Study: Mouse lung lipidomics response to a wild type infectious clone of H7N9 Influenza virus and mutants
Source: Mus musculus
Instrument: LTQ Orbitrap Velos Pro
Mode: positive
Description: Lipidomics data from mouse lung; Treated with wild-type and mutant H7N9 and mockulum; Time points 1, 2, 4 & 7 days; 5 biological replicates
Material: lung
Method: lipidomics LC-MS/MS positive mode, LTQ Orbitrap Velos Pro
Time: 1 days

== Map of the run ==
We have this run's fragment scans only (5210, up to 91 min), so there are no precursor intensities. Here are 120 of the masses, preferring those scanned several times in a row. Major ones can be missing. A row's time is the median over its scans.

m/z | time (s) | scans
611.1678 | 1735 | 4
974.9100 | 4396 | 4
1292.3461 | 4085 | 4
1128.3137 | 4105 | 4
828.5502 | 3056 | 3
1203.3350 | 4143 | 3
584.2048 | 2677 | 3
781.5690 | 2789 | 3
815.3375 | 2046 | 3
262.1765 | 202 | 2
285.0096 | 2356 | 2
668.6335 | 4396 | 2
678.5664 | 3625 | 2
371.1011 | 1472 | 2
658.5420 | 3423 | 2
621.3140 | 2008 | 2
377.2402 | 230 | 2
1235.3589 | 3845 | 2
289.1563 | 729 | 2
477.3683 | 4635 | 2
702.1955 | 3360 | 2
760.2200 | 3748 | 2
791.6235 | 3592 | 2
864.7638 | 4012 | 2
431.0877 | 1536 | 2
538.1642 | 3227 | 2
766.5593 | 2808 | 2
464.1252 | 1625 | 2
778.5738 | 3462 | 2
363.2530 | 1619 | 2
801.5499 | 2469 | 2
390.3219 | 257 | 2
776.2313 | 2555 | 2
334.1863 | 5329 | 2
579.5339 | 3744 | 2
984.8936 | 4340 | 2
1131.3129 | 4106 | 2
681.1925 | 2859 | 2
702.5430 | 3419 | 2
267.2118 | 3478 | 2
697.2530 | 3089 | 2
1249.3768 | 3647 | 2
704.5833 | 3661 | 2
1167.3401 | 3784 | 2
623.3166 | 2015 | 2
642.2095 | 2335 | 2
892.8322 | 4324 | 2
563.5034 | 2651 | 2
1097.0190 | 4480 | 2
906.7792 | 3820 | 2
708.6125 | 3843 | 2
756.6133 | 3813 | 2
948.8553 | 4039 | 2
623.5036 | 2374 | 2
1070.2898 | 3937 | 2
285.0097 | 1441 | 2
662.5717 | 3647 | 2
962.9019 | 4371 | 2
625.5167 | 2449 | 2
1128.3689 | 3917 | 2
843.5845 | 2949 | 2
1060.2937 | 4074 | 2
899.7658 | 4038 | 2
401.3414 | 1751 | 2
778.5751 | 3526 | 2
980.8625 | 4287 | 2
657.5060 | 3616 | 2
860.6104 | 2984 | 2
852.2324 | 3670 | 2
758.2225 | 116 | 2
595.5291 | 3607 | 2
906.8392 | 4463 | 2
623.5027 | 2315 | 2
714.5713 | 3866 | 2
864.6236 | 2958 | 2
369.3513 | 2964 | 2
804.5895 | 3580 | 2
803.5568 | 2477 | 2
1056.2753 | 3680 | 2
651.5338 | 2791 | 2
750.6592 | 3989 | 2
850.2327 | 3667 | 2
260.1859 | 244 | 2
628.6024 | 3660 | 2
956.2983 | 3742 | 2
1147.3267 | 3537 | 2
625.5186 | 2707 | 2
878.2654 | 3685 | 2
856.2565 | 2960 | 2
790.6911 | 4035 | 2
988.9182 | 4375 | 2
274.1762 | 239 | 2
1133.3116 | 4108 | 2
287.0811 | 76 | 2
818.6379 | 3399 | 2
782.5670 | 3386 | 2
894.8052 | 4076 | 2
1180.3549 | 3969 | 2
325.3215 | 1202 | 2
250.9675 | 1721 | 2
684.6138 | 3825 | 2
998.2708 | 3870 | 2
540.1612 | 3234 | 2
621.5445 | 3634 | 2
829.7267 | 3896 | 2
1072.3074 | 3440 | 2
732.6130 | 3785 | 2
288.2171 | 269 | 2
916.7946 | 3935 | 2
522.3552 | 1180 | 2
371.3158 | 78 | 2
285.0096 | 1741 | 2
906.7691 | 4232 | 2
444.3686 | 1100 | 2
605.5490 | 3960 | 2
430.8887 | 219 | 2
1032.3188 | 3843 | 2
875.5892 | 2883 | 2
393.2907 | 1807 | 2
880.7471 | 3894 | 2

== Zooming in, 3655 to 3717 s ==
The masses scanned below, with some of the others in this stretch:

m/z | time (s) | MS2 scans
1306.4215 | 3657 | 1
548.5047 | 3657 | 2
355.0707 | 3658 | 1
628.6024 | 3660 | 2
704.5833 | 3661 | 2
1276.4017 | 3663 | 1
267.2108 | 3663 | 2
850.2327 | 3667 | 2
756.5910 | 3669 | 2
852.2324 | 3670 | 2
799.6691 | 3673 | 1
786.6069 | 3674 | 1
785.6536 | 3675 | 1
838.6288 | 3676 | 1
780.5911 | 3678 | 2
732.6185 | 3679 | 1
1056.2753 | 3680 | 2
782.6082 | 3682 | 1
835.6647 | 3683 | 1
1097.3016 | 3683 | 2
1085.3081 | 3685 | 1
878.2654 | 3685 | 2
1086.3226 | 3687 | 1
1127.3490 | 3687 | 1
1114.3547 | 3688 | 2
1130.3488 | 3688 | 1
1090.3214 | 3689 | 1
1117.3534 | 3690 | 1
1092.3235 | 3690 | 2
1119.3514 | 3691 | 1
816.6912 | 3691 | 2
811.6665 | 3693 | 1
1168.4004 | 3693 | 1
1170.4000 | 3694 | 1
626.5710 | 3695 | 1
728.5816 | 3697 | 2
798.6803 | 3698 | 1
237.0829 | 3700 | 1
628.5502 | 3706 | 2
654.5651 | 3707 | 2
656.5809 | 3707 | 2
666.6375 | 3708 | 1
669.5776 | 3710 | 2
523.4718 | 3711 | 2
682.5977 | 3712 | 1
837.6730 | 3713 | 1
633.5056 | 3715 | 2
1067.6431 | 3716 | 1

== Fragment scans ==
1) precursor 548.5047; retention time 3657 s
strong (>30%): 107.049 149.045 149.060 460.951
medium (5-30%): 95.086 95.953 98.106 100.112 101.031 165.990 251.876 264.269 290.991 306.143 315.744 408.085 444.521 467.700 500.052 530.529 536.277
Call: Tentative composition C35H66NO3+. Likely class: Fatty Acyls. This scan alone may not settle the call.
Peak formulas, by exact mass: 95.086 = C7H11+; 107.049 = C7H7O+; 149.060 = C9H9O2+; 264.269 = C18H34N+

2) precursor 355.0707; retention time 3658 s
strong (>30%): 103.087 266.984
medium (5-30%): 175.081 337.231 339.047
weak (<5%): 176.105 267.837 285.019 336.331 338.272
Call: Likely siloxane background ion. This scan alone may not settle the call.

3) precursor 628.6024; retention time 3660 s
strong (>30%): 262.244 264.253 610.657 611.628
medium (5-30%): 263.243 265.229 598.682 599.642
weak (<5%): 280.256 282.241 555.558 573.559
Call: Composition C42H78NO2+; not identified further. This scan alone may not settle the call. Some main peaks are unassigned, so the spectrum may be mixed.

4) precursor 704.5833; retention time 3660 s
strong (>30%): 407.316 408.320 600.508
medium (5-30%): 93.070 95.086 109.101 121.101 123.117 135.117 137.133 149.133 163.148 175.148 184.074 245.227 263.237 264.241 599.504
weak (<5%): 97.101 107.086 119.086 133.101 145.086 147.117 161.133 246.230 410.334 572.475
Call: Small ions: 163.148 C12H19+, 149.133 C11H17+, 137.133 C10H17+, 135.117 C10H15+, 123.117 C9H15+, 121.101 C9H13+, 109.101 C8H13+, 95.086 C7H11+, 93.070 C7H9+.

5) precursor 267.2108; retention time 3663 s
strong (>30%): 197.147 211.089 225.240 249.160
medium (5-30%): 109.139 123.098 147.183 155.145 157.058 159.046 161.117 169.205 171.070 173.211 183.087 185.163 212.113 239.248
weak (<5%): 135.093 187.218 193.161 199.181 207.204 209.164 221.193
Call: Composition C20H27+; not identified further. This scan alone may not settle the call. Some main peaks are unassigned, so the spectrum may be mixed.

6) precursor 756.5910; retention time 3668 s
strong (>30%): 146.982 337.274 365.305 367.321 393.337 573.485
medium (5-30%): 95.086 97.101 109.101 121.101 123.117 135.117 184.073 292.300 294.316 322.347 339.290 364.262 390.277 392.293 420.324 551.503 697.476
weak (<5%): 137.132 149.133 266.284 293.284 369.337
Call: Tentative composition C43H83NO7P+.
Peak formulas, by exact mass: 95.086 = C7H11+; 97.101 = C7H13+; 109.101 = C8H13+; 121.101 = C9H13+; 123.117 = C9H15+; 135.117 = C10H15+; 149.133 = C11H17+; 184.073 = C5H15NO4P+; 292.300 = C20H38N+; 294.316 = C20H40N+; 322.347 = C22H44N+; 337.274 = C21H37O3+; 339.290 = C21H39O3+; 364.262 = C18H39NO4P+; 365.305 = C23H41O3+; 367.321 = C23H43O3+; 390.277 = C20H41NO4P+; 392.293 = C20H43NO4P+; 393.337 = C25H45O3+; 420.324 = C22H47NO4P+; 551.503 = C35H67O4+; 573.485 = C37H65O4+

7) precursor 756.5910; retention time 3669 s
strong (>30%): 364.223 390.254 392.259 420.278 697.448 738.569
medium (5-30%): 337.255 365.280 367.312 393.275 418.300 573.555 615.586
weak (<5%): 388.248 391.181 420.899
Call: Tentative composition C43H83NO7P+. This scan alone may not settle the call.

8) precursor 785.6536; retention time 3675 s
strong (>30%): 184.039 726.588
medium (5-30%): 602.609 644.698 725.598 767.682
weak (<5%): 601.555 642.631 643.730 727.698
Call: Tentative composition C45H90N2O6P+. This scan alone may not settle the call.
Peak formulas, by exact mass: 184.039 = C11H6NO2+; 725.598 = C42H82N2O5P+ (loss of C3H8O)

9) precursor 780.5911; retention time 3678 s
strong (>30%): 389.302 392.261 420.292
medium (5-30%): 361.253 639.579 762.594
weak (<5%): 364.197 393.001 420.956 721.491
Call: Lipid PE O-40:5 (C45H82NO7P, [M+H]+); chains and positions are not fixed. This scan alone may not settle the call.
Peak formulas, by exact mass: 361.253 = C26H33O+; 392.261 = C26H34NO2+; 420.292 = C28H38NO2+

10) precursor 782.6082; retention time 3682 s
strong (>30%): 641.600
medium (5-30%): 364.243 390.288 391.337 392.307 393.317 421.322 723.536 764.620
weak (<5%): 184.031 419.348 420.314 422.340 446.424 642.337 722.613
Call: Tentative composition C45H85NO7P+. This scan alone may not settle the call.
Peak formulas, by exact mass: 391.337 = C29H43+; 393.317 = C28H41O+; 641.600 = C40H82O3P+; 723.536 = C42H76O7P+ (loss of C3H9N)

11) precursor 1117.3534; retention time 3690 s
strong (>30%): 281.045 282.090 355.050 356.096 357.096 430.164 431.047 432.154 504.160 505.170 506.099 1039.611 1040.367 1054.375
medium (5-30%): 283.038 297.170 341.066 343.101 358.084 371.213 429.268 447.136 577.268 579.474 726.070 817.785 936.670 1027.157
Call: Tentative composition C56H61O24+.
Peak formulas, by exact mass: 281.045 = C16H9O5+; 282.090 = C17H14O4+•; 297.170 = C16H25O5+; 341.066 = C18H13O7+; 343.101 = C15H19O9+; 355.050 = C11H15O13+; 357.096 = C19H17O7+; 358.084 = C22H14O5+•; 429.268 = C19H41O10+; 430.164 = C23H26O8+•; 431.047 = C16H15O14+; 447.136 = C15H27O15+; 504.160 = C32H24O6+•; 505.170 = C25H29O11+; 726.070 = C32H22O20+•

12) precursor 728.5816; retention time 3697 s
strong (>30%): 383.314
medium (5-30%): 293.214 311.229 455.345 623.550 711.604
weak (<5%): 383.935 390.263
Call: Composition C45H78NO6+; not identified further. This scan alone may not settle the call.

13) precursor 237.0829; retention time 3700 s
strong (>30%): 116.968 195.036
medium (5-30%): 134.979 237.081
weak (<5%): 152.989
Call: Likely inorganic or metal-containing ion.

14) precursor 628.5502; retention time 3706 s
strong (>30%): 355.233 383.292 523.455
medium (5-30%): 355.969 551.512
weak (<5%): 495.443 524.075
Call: Composition C37H74NO6+; not identified further. This scan alone may not settle the call. Some main peaks are unassigned, so the spectrum may be mixed.

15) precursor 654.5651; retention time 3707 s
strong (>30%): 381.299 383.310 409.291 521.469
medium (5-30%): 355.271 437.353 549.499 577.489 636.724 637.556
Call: Tentative composition C39H76NO6+.

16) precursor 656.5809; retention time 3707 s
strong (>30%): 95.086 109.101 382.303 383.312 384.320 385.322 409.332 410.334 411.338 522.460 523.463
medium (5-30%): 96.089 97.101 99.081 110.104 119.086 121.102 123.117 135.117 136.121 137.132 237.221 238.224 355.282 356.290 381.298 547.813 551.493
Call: Tentative composition C39H78NO6+.

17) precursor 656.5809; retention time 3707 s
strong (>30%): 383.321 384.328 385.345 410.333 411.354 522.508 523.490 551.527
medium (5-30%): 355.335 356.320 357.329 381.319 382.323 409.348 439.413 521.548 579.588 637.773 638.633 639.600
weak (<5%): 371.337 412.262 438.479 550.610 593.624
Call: Tentative composition C39H78NO6+.

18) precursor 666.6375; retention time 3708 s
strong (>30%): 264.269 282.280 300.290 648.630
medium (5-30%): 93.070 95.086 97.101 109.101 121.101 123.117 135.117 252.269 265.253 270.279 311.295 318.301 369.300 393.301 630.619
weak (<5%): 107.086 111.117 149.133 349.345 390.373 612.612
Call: Ion C42H84NO4+, likely [M+H]+ of C42H83NO4; structure open. Likely class: Organooxygen compounds.
Peak formulas, by exact mass: 93.070 = C7H9+; 95.086 = C7H11+; 97.101 = C7H13+; 109.101 = C8H13+; 111.117 = C8H15+; 121.101 = C9H13+; 123.117 = C9H15+; 135.117 = C10H15+; 252.269 = C17H34N+; 264.269 = C18H34N+; 265.253 = C18H33O+; 270.279 = C17H36NO+; 282.280 = C18H36NO+; 300.290 = C18H38NO2+; 311.295 = C20H39O2+; 318.301 = C18H40NO3+; 369.300 = C22H41O4+; 630.619 = C42H80NO2+ (loss of 2 H2O); 648.630 = C42H82NO3+ (loss of H2O)

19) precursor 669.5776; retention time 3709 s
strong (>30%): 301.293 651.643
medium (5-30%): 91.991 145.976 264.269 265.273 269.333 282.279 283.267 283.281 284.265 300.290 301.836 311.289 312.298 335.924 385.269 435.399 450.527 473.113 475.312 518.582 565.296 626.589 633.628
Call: Composition C39H77N2O6+; not identified further. This ion alone may not settle the call.

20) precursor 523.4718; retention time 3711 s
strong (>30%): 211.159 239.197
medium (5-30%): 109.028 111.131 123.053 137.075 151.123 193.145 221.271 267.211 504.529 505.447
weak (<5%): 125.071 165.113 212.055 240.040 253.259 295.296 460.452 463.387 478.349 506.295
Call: Composition C33H63O4+; not identified further. This scan alone may not settle the call.

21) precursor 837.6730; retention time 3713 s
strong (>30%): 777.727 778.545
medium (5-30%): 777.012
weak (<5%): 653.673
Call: Tentative composition C47H93N2NaO6P+. The selected precursor is its M+2 isotope peak.

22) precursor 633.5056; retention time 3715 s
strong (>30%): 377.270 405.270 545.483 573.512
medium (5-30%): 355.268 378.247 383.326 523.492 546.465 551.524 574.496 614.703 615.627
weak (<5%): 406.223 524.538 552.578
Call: Composition C37H70NaO6+; not identified further. This scan alone may not settle the call.

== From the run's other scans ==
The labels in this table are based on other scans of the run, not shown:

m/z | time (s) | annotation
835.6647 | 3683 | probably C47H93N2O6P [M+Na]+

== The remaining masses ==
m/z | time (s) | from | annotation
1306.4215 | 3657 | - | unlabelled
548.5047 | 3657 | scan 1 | tentatively C35H66NO3+
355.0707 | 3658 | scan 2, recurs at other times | probably a siloxane background ion (perhaps background, or a peak's tail)
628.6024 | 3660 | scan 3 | probably C42H78NO2+ (the spectrum may be mixed)
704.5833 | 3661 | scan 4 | unlabelled
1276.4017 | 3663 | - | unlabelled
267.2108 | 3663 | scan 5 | probably C20H27+ (the spectrum may be mixed)
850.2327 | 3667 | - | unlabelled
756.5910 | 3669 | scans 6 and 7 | tentatively C43H83NO7P+
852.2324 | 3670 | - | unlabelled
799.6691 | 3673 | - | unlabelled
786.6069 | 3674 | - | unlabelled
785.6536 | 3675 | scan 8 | tentatively C45H90N2O6P+
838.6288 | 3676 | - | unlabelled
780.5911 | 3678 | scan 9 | likely PE O-40:5, C45H82NO7P [M+H]+
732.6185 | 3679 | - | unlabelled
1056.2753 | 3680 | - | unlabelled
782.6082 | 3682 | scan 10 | tentatively C45H85NO7P+
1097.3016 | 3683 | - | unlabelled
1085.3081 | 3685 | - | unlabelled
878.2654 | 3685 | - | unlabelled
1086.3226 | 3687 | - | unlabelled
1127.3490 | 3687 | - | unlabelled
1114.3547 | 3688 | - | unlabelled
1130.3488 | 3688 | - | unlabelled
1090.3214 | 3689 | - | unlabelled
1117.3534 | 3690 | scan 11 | tentatively C56H61O24+
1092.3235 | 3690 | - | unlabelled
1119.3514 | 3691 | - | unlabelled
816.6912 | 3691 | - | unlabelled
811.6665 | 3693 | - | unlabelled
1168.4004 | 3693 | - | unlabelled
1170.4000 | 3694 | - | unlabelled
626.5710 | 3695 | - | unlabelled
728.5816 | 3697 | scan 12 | probably C45H78NO6+
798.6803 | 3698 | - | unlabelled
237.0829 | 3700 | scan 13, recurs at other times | probably an inorganic or metal-containing ion (perhaps background, or a peak's tail)
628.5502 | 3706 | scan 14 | probably C37H74NO6+ (the spectrum may be mixed)
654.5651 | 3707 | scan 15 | tentatively C39H76NO6+
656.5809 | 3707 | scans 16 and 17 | tentatively C39H78NO6+
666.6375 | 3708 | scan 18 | probably C42H83NO4 [M+H]+
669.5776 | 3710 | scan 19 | probably C39H77N2O6+
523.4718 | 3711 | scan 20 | probably C33H63O4+
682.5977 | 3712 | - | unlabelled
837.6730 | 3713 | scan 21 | perhaps an isotope peak of C47H93N2NaO6P+
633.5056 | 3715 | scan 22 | probably C37H70NaO6+
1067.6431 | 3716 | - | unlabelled